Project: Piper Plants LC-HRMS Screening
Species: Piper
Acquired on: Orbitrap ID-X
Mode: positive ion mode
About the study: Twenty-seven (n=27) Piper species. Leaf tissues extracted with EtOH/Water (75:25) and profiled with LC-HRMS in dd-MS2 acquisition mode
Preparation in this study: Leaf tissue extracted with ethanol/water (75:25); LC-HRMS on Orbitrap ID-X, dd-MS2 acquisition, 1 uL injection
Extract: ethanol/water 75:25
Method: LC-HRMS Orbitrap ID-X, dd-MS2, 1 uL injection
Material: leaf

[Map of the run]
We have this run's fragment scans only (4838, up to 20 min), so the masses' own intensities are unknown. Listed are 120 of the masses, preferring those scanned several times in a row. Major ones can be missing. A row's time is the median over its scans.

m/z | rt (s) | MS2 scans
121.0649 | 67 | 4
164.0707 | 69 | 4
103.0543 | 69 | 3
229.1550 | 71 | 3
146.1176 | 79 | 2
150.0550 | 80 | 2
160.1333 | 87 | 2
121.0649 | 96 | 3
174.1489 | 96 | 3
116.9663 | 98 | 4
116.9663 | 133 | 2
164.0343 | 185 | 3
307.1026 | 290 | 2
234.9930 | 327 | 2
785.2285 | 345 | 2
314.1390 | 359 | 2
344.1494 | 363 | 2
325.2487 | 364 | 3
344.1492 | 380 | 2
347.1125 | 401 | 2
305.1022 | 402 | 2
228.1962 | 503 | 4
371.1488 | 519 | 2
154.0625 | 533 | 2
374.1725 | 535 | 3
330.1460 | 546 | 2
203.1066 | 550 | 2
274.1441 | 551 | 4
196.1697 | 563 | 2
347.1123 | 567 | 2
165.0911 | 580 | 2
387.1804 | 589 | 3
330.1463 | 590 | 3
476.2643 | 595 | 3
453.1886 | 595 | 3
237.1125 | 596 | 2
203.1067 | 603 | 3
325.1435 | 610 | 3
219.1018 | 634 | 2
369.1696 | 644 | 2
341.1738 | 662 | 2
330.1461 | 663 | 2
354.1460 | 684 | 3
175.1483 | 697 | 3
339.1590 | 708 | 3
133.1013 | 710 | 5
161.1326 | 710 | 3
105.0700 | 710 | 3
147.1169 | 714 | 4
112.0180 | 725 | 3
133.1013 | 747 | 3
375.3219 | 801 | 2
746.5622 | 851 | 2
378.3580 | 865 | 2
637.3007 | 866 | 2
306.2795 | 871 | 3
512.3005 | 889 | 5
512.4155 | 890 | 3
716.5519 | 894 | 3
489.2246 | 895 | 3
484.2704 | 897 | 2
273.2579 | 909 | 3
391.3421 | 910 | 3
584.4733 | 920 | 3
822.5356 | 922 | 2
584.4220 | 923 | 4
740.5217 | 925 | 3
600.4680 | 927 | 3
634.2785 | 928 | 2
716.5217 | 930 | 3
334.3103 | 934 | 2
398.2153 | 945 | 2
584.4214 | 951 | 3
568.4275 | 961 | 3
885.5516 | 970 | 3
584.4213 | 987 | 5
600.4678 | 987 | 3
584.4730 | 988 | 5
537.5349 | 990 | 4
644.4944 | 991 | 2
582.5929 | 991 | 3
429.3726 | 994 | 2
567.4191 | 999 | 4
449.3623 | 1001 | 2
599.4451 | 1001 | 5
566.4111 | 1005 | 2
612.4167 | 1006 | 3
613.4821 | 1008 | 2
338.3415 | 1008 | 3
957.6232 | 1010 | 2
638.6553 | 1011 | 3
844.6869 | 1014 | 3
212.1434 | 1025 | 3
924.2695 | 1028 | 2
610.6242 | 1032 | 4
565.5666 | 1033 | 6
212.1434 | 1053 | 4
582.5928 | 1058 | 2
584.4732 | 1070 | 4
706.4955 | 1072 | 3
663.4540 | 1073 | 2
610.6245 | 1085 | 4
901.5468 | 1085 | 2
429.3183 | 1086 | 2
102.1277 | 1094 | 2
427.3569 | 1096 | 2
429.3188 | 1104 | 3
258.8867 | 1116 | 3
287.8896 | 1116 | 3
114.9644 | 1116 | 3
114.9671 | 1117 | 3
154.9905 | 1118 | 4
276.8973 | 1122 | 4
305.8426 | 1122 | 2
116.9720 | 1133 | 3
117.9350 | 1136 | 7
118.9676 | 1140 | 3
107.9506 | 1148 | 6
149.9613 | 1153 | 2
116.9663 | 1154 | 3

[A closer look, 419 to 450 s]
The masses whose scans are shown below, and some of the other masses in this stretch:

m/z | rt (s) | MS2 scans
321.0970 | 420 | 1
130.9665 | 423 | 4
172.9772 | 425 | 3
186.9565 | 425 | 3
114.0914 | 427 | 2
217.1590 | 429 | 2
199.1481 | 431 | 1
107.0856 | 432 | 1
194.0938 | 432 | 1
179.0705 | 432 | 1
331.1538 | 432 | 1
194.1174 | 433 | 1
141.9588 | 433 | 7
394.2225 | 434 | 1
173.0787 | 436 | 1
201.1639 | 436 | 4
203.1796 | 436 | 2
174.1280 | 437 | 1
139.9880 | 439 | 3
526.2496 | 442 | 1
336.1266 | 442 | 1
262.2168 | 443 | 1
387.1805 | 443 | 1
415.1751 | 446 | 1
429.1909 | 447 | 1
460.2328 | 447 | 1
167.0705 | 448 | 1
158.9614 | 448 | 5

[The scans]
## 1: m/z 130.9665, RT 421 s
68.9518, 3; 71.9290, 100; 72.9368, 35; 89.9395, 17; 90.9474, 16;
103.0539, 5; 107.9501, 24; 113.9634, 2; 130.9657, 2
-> Likely inorganic or metal-containing ion. Confidence 0.80.

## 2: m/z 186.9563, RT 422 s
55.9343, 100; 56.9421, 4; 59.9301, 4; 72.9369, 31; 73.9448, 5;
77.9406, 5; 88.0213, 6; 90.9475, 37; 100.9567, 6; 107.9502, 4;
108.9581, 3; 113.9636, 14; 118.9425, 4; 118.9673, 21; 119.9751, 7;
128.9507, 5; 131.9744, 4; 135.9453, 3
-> Likely inorganic or metal-containing ion. Confidence 0.80.

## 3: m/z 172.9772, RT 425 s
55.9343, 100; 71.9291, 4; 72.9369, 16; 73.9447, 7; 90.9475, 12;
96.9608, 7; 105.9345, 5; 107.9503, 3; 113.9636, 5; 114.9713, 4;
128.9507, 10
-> Likely inorganic or metal-containing ion. Confidence 0.80.

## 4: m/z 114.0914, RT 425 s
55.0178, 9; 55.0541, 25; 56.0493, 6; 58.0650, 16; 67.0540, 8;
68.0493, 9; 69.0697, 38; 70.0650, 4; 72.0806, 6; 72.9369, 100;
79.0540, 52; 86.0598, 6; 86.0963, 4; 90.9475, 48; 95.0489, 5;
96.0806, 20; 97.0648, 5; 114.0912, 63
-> Likely formula C6H11NO ([M+H]+, ion C6H12NO+). Confidence 0.79.
Peak formulas, by exact mass: 114.0912 C6H12NO+ precursor; 97.0648 C6H9O+ loss of NH3; 96.0806 C6H10N+ loss of H2O; 86.0598 C4H8NO+ loss of C2H4; 79.0540 C6H7+ loss of H2O + NH3; 72.0806 C4H10N+ loss of C2H2O; 70.0650 C4H8N+ loss of C2H4O; 69.0697 C5H9+ loss of CH3NO; 68.0493 C4H6N+ loss of C2H6O; 67.0540 C5H7+ loss of CH5NO; 58.0650 C3H8N+ loss of C3H4O; 56.0493 C3H6N+ loss of C3H6O; 55.0541 C4H7+ loss of C2H5NO; 55.0178 C3H3O+ loss of C3H9N
Structure candidates, most likely first: Caprolactam, OC1=NCCCCC1 as [M+H]+: 0.12; Aminocaproic acid, NCCCCCC(=O)O as [M+H-H2O]+: 0.04; Leucine, CC(C)CC(N)C(=O)O as [M+H-H2O]+: 0.04; 3-iminohexan-2-one, CCCC(=N)C(C)=O as [M+H]+: 0.03; none of these: 0.77

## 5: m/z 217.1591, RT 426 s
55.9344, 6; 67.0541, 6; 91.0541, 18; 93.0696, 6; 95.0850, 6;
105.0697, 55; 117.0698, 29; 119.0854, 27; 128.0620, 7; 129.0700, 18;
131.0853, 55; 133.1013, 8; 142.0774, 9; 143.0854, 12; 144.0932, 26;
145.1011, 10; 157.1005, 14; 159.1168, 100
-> The ion is C15H21O+. Confidence 1.00.
Peak formulas, by exact mass: 159.1168 C12H15+ loss of C3H6O; 157.1005 C12H13+ loss of C3H8O; 145.1011 C11H13+ loss of C4H8O; 144.0932 C11H12+•; 143.0854 C11H11+ loss of C4H10O; 133.1013 C10H13+ loss of C5H8O; 131.0853 C10H11+ loss of C5H10O; 129.0700 C10H9+ loss of C5H12O; 119.0854 C9H11+ loss of C6H10O; 117.0698 C9H9+ loss of C6H12O; 105.0697 C8H9+ loss of C7H12O; 95.0850 C7H11+ loss of C8H10O; 93.0696 C7H9+ loss of C8H12O; 91.0541 C7H7+ loss of C8H14O; 67.0541 C5H7+ loss of C10H14O

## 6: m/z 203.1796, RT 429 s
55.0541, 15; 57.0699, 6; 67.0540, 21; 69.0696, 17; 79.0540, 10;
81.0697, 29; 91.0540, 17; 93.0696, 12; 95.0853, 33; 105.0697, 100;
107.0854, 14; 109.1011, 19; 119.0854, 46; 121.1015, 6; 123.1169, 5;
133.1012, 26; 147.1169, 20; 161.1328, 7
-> The ion is C15H23+. Confidence 1.00.
Peak formulas, by exact mass: 161.1328 C12H17+ loss of C3H6; 147.1169 C11H15+ loss of C4H8; 133.1012 C10H13+ loss of C5H10; 123.1169 C9H15+ loss of C6H8; 121.1015 C9H13+ loss of C6H10; 119.0854 C9H11+ loss of C6H12; 109.1011 C8H13+ loss of C7H10; 107.0854 C8H11+ loss of C7H12; 105.0697 C8H9+ loss of C7H14; 95.0853 C7H11+ loss of C8H12; 93.0696 C7H9+ loss of C8H14; 91.0540 C7H7+ loss of C8H16; 81.0697 C6H9+ loss of C9H14; 79.0540 C6H7+ loss of C9H16; 69.0696 C5H9+ loss of C10H14; 67.0540 C5H7+ loss of C10H16; 57.0699 C4H9+ loss of C11H14; 55.0541 C4H7+ loss of C11H16

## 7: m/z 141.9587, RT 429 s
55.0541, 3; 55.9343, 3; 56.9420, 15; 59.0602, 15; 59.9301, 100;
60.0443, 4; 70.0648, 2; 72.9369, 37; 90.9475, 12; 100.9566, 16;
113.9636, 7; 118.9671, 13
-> Likely inorganic or metal-containing ion. Confidence 0.80.

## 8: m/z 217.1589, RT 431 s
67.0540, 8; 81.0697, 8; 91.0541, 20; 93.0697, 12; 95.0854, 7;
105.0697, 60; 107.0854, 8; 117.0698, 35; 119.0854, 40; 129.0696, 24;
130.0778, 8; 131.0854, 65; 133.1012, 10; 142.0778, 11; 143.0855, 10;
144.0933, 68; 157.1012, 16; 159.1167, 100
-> The ion is C15H21O+. Confidence 1.00.
Peak formulas, by exact mass: 159.1167 C12H15+ loss of C3H6O; 157.1012 C12H13+ loss of C3H8O; 144.0933 C11H12+•; 143.0855 C11H11+ loss of C4H10O; 142.0778 C11H10+•; 133.1012 C10H13+ loss of C5H8O; 131.0854 C10H11+ loss of C5H10O; 129.0696 C10H9+ loss of C5H12O; 119.0854 C9H11+ loss of C6H10O; 117.0698 C9H9+ loss of C6H12O; 107.0854 C8H11+ loss of C7H10O; 105.0697 C8H9+ loss of C7H12O; 95.0854 C7H11+ loss of C8H10O; 93.0697 C7H9+ loss of C8H12O; 91.0541 C7H7+ loss of C8H14O; 81.0697 C6H9+ loss of C9H12O; 67.0540 C5H7+ loss of C10H14O

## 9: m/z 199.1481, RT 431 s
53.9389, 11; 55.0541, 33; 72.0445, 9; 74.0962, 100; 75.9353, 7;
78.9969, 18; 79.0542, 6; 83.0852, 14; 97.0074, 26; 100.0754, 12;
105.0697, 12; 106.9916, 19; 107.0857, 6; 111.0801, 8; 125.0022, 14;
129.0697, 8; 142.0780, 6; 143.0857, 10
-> The ion is C15H19+. Another ion of the same compound would help confirm this. Much of the strong signal is not assigned to this ion.

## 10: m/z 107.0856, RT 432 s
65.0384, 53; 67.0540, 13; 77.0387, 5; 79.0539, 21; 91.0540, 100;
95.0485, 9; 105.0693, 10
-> The ion is C8H11+. Confidence 1.00.
Peak formulas, by exact mass: 91.0540 C7H7+ loss of CH4; 79.0539 C6H7+ loss of C2H4; 77.0387 C6H5+ loss of C2H6; 67.0540 C5H7+ loss of C3H4; 65.0384 C5H5+ loss of C3H6

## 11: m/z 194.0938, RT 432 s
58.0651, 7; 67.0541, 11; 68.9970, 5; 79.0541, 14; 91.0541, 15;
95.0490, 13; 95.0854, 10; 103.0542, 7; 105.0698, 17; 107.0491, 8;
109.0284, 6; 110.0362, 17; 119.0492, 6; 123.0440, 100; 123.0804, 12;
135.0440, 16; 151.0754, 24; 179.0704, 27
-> Level 3: related to the [M]+ ion of alpha-Asarone, CC=Cc1cc(OC)c(OC)cc1OC, with -CH2 (-14.0157 Da). That gives C11H14O3+. Treat the relationship as a lead only.
Peak formulas, by exact mass: 179.0704 C10H11O3+ loss of CH3; 151.0754 C9H11O2+ loss of C2H3O; 135.0440 C8H7O2+ loss of C3H7O; 123.0440 C7H7O2+ loss of C4H7O; 119.0492 C8H7O+ loss of C3H7O2; 110.0362 C6H6O2+•; 107.0491 C7H7O+ loss of C4H7O2; 105.0698 C8H9+ loss of C3H5O3; 103.0542 C8H7+ loss of C3H7O3; 95.0490 C6H7O+ loss of C5H7O2; 91.0541 C7H7+ loss of C4H7O3; 79.0541 C6H7+ loss of C5H7O3; 68.9970 C3HO2+ loss of C8H13O; 67.0541 C5H7+ loss of C6H7O3

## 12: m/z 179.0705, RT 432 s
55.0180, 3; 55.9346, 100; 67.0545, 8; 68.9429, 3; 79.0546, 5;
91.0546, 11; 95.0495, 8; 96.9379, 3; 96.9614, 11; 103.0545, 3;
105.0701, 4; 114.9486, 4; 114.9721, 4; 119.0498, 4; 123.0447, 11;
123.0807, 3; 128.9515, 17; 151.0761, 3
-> The ion is C10H11O3+. This scan alone may not settle the call. Much of the strong signal is not assigned to this ion.

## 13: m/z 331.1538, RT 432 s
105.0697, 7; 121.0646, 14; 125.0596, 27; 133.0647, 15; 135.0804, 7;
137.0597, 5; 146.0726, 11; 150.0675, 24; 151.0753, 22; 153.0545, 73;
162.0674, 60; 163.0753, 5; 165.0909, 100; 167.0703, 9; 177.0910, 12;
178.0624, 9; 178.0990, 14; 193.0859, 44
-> The ion is C19H23O5+. Confidence 1.00.
Peak formulas, by exact mass: 193.0859 C11H13O3+ loss of C8H10O2; 178.0990 C11H14O2+•; 177.0910 C11H13O2+ loss of C8H10O3; 167.0703 C9H11O3+ loss of C10H12O2; 165.0909 C10H13O2+ loss of C9H10O3; 163.0753 C10H11O2+ loss of C9H12O3; 162.0674 C10H10O2+•; 153.0545 C8H9O3+ loss of C11H14O2; 151.0753 C9H11O2+ loss of C10H12O3; 150.0675 C9H10O2+•; 146.0726 C10H10O+•; 137.0597 C8H9O2+ loss of C11H14O3; 135.0804 C9H11O+ loss of C10H12O4; 133.0647 C9H9O+ loss of C10H14O4; 125.0596 C7H9O2+; 121.0646 C8H9O+; 105.0697 C8H9+

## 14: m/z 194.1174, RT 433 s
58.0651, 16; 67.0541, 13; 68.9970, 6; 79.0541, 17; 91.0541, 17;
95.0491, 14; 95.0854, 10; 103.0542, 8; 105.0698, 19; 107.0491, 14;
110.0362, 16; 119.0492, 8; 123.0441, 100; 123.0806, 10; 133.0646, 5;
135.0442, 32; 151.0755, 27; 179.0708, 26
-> Likely formula C11H15NO2 ([M+H]+, ion C11H16NO2+). Confidence 0.93.
Peak formulas, by exact mass: 151.0755 C9H11O2+ loss of C2H5N; 135.0442 C8H7O2+ loss of C3H9N; 133.0646 C9H9O+ loss of C2H7NO; 123.0806 C8H11O+ loss of C3H5NO; 123.0441 C7H7O2+ loss of C4H9N; 119.0492 C8H7O+ loss of C3H9NO; 110.0362 C6H6O2+•; 107.0491 C7H7O+ loss of C4H9NO; 105.0698 C8H9+ loss of C3H7NO2; 103.0542 C8H7+ loss of C3H9NO2; 95.0854 C7H11+ loss of C4H5NO2; 95.0491 C6H7O+ loss of C5H9NO; 91.0541 C7H7+ loss of C4H9NO2; 79.0541 C6H7+ loss of C5H9NO2; 68.9970 C3HO2+ loss of C8H15N; 67.0541 C5H7+ loss of C6H9NO2; 58.0651 C3H8N+ loss of C8H8O2
Structure candidates for C11H15NO2 [M+H]+, most likely first: 3,4-Methylenedioxy-N-methylamphetamine (MDMA), CNC(C)Cc1ccc2c(c1)OCO2: 0.28; n-methylsalsolinol, CC1c2cc(O)c(O)cc2CCN1C: 0.03; none of these: 0.69

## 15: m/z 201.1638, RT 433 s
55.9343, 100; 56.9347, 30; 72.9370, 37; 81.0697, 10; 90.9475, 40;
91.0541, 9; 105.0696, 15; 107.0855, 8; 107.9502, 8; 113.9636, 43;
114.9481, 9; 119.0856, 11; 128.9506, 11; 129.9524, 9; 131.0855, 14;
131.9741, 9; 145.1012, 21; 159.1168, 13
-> Best ion formula, uncertain: C15H21+. Much of the strong signal is not assigned to this ion.

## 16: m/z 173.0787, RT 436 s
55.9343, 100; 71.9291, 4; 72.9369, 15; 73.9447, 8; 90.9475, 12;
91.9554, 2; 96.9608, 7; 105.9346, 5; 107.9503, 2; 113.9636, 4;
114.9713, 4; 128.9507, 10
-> Likely inorganic or metal-containing ion. Confidence 0.80.

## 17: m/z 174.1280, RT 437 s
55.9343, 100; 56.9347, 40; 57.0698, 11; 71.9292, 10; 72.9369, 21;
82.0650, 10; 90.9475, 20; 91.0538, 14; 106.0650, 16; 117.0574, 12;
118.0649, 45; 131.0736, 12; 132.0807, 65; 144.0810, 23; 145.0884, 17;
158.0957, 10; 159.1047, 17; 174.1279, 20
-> Likely formula C12H15N ([M+H]+, ion C12H16N+). Confidence 0.79.
Peak formulas, by exact mass: 174.1279 C12H16N+ precursor; 159.1047 C11H13N+•; 158.0957 C11H12N+ loss of CH4; 145.0884 C10H11N+•; 144.0810 C10H10N+ loss of C2H6; 132.0807 C9H10N+ loss of C3H6; 131.0736 C9H9N+•; 118.0649 C8H8N+ loss of C4H8; 117.0574 C8H7N+•; 106.0650 C7H8N+ loss of C5H8; 91.0538 C7H7+ loss of C5H9N; 82.0650 C5H8N+ loss of C7H8; 57.0698 C4H9+ loss of C8H7N
Structure candidates for C12H15N [M+H]+, most likely first: 2,2,4-Trimethyl-1,2-dihydroquinoline, CC1=CC(C)(C)Nc2ccccc21: 0.45; 2,2,3-trimethyl-1H-quinoline, CC1=Cc2ccccc2NC1(C)C: 0.06; none of these: 0.49

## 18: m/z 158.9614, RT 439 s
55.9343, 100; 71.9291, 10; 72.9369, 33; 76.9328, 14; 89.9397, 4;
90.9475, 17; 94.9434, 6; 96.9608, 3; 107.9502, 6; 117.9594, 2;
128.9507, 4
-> Likely salt cluster ion. Confidence 0.80.

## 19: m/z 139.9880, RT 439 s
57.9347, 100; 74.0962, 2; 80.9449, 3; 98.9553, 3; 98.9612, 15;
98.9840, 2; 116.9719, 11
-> Likely inorganic or metal-containing ion. Confidence 0.80.

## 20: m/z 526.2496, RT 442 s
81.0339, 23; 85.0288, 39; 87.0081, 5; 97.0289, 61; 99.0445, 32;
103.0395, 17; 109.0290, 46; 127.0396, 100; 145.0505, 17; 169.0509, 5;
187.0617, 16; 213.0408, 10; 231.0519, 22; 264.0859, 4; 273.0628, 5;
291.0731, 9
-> The ion is C22H40NO13+. Confidence 1.00.
Peak formulas, by exact mass: 264.0859 C13H14NO5+; 231.0519 C12H9NO4+•; 213.0408 C12H7NO3+•; 187.0617 C11H9NO2+•; 127.0396 C6H7O3+; 109.0290 C6H5O2+; 103.0395 C4H7O3+; 99.0445 C5H7O2+; 97.0289 C5H5O2+; 87.0081 C3H3O3+; 85.0288 C4H5O2+; 81.0339 C5H5O+

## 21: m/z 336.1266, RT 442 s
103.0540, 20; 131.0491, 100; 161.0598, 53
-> The ion is C17H22NO4S+. Confidence 0.94. Likely class: Benzodioxoles.
Peak formulas, by exact mass: 161.0598 C10H9O2+ loss of C7H13NO2S; 131.0491 C9H7O+; 103.0540 C8H7+

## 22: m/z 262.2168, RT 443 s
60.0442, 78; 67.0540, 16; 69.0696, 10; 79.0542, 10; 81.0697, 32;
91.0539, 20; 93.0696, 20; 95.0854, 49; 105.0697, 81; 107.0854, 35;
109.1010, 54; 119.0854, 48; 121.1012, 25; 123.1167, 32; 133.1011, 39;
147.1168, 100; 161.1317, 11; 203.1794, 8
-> The ion is C17H28NO+. Confidence 0.99.
Peak formulas, by exact mass: 203.1794 C15H23+ loss of C2H5NO; 161.1317 C12H17+ loss of C5H11NO; 147.1168 C11H15+ loss of C6H13NO; 133.1011 C10H13+ loss of C7H15NO; 123.1167 C9H15+ loss of C8H13NO; 121.1012 C9H13+ loss of C8H15NO; 119.0854 C9H11+ loss of C8H17NO; 109.1010 C8H13+ loss of C9H15NO; 107.0854 C8H11+ loss of C9H17NO; 105.0697 C8H9+ loss of C9H19NO; 95.0854 C7H11+ loss of C10H17NO; 93.0696 C7H9+ loss of C10H19NO; 91.0539 C7H7+ loss of C10H21NO; 81.0697 C6H9+ loss of C11H19NO; 79.0542 C6H7+ loss of C11H21NO; 69.0696 C5H9+ loss of C12H19NO; 67.0540 C5H7+ loss of C12H21NO; 60.0442 C2H6NO+

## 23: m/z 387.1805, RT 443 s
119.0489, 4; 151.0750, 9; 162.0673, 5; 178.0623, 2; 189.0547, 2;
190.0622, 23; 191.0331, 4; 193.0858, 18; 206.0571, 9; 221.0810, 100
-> Level 3: related to the [M+H]+ ion of MD2-IN-1, COc1ccc(C(=O)C=Cc2cc(OC)c(OC)c(OC)c2)cc1OC, with +C2H4 (+28.0313 Da). Likely C22H26O6, observed as [M+H]+. The link is tentative.
Peak formulas, by exact mass: 221.0810 C12H13O4+ loss of C10H14O2; 193.0858 C11H13O3+ loss of C11H14O3; 191.0331 C10H7O4+ loss of C12H20O2; 190.0622 C11H10O3+•; 189.0547 C11H9O3+ loss of C11H18O3; 151.0750 C9H11O2+; 119.0489 C8H7O+

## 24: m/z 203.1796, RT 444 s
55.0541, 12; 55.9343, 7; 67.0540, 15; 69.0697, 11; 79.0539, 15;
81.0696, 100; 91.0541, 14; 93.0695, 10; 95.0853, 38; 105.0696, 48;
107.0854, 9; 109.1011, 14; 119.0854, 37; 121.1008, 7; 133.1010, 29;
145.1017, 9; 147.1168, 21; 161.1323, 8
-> The ion is C15H23+. Confidence 1.00.
Peak formulas, by exact mass: 161.1323 C12H17+ loss of C3H6; 147.1168 C11H15+ loss of C4H8; 145.1017 C11H13+ loss of C4H10; 133.1010 C10H13+ loss of C5H10; 121.1008 C9H13+ loss of C6H10; 119.0854 C9H11+ loss of C6H12; 109.1011 C8H13+ loss of C7H10; 107.0854 C8H11+ loss of C7H12; 105.0696 C8H9+ loss of C7H14; 95.0853 C7H11+ loss of C8H12; 93.0695 C7H9+ loss of C8H14; 91.0541 C7H7+ loss of C8H16; 81.0696 C6H9+ loss of C9H14; 79.0539 C6H7+ loss of C9H16; 69.0697 C5H9+ loss of C10H14; 67.0540 C5H7+ loss of C10H16; 55.0541 C4H7+ loss of C11H16

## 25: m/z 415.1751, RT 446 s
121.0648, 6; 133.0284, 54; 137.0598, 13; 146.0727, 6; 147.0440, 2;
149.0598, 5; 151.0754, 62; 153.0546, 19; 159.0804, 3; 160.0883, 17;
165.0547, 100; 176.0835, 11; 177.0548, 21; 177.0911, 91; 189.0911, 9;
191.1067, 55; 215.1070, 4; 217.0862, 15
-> The ion is C23H27O7+. Confidence 0.97.
Peak formulas, by exact mass: 217.0862 C13H13O3+ loss of C10H14O4; 191.1067 C12H15O2+; 189.0911 C12H13O2+; 177.0911 C11H13O2+; 177.0548 C10H9O3+; 176.0835 C11H12O2+•; 165.0547 C9H9O3+; 160.0883 C11H12O+•; 153.0546 C8H9O3+; 151.0754 C9H11O2+; 149.0598 C9H9O2+; 137.0598 C8H9O2+; 133.0284 C8H5O2+; 121.0648 C8H9O+

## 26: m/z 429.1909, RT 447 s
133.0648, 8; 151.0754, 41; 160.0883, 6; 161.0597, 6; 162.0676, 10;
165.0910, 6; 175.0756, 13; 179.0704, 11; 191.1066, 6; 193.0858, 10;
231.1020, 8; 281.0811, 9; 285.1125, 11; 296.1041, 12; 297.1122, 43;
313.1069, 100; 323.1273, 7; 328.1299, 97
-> Best ion formula, uncertain: C24H29O7+. Confidence 0.90.
Peak formulas, by exact mass: 328.1299 C19H20O5+•; 323.1273 C20H19O4+ loss of C4H10O3; 313.1069 C18H17O5+ loss of C6H12O2; 297.1122 C18H17O4+ loss of C6H12O3; 296.1041 C18H16O4+•; 285.1125 C17H17O4+ loss of C7H12O3; 281.0811 C17H13O4+ loss of C7H16O3; 231.1020 C14H15O3+ loss of C10H14O4; 193.0858 C11H13O3+; 191.1066 C12H15O2+; 179.0704 C10H11O3+; 175.0756 C11H11O2+; 165.0910 C10H13O2+; 161.0597 C10H9O2+; 151.0754 C9H11O2+; 133.0648 C9H9O+

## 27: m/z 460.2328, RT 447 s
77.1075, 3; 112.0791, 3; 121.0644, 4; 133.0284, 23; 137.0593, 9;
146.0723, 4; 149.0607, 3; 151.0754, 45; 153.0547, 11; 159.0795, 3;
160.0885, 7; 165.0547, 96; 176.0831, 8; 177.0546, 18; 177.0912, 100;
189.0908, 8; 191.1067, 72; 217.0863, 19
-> Best ion formula, uncertain: C25H34NO7+. Confidence 0.82.
Peak formulas, by exact mass: 217.0863 C13H13O3+; 191.1067 C12H15O2+; 189.0908 C12H13O2+; 177.0912 C11H13O2+; 177.0546 C10H9O3+; 165.0547 C9H9O3+; 153.0547 C8H9O3+; 151.0754 C9H11O2+; 137.0593 C8H9O2+; 133.0284 C8H5O2+; 121.0644 C8H9O+

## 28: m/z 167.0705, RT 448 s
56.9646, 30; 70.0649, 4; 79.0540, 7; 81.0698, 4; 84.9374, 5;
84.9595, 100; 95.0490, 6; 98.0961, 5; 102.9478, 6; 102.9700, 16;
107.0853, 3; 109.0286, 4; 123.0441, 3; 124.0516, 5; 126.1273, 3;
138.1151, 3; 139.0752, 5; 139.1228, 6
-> Best ion formula, uncertain: C9H11O3+. May be an in-source fragment. Much of the strong signal is not assigned to this ion.

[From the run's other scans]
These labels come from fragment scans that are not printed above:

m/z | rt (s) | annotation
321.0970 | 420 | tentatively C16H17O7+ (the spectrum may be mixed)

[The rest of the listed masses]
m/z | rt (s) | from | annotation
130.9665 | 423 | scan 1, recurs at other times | probably an inorganic or metal-containing ion (perhaps background, or a peak's tail)
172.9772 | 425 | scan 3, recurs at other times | probably an inorganic or metal-containing ion (perhaps background, or a peak's tail)
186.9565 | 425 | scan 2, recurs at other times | probably an inorganic or metal-containing ion (perhaps background, or a peak's tail)
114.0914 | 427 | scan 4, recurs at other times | probably C6H11NO [M+H]+ (perhaps background, or a peak's tail)
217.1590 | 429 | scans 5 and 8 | C15H21O+
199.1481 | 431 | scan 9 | probably C15H19+ (the spectrum may be mixed)
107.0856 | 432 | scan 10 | C8H11+
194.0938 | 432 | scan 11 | C11H14O3+
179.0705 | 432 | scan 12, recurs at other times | probably C10H11O3+ (the spectrum may be mixed) (perhaps background, or a peak's tail)
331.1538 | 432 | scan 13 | C19H23O5+
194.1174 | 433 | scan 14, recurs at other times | probably C11H15NO2 [M+H]+ (perhaps background, or a peak's tail)
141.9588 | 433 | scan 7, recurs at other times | probably an inorganic or metal-containing ion (perhaps background, or a peak's tail)
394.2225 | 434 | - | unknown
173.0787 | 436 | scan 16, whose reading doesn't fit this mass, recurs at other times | unknown (perhaps background, or a peak's tail)
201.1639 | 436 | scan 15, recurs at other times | tentatively C15H21+ (the spectrum may be mixed) (perhaps background, or a peak's tail)
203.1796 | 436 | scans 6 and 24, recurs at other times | C15H23+ (perhaps background, or a peak's tail)
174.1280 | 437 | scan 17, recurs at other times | probably C12H15N [M+H]+ (perhaps background, or a peak's tail)
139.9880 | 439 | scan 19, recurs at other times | probably an inorganic or metal-containing ion (perhaps background, or a peak's tail)
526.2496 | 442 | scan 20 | C22H40NO13+
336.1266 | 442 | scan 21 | C17H22NO4S+
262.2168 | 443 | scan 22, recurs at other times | C17H28NO+ (perhaps background, or a peak's tail)
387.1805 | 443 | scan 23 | probably C22H26O6 [M+H]+
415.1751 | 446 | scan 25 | C23H27O7+
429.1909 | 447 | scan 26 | tentatively C24H29O7+
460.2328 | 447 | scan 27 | tentatively C25H34NO7+
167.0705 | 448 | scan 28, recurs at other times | tentatively C9H11O3+ (the spectrum may be mixed) (perhaps background, or a peak's tail)
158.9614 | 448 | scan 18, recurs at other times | probably a salt cluster ion (perhaps background, or a peak's tail)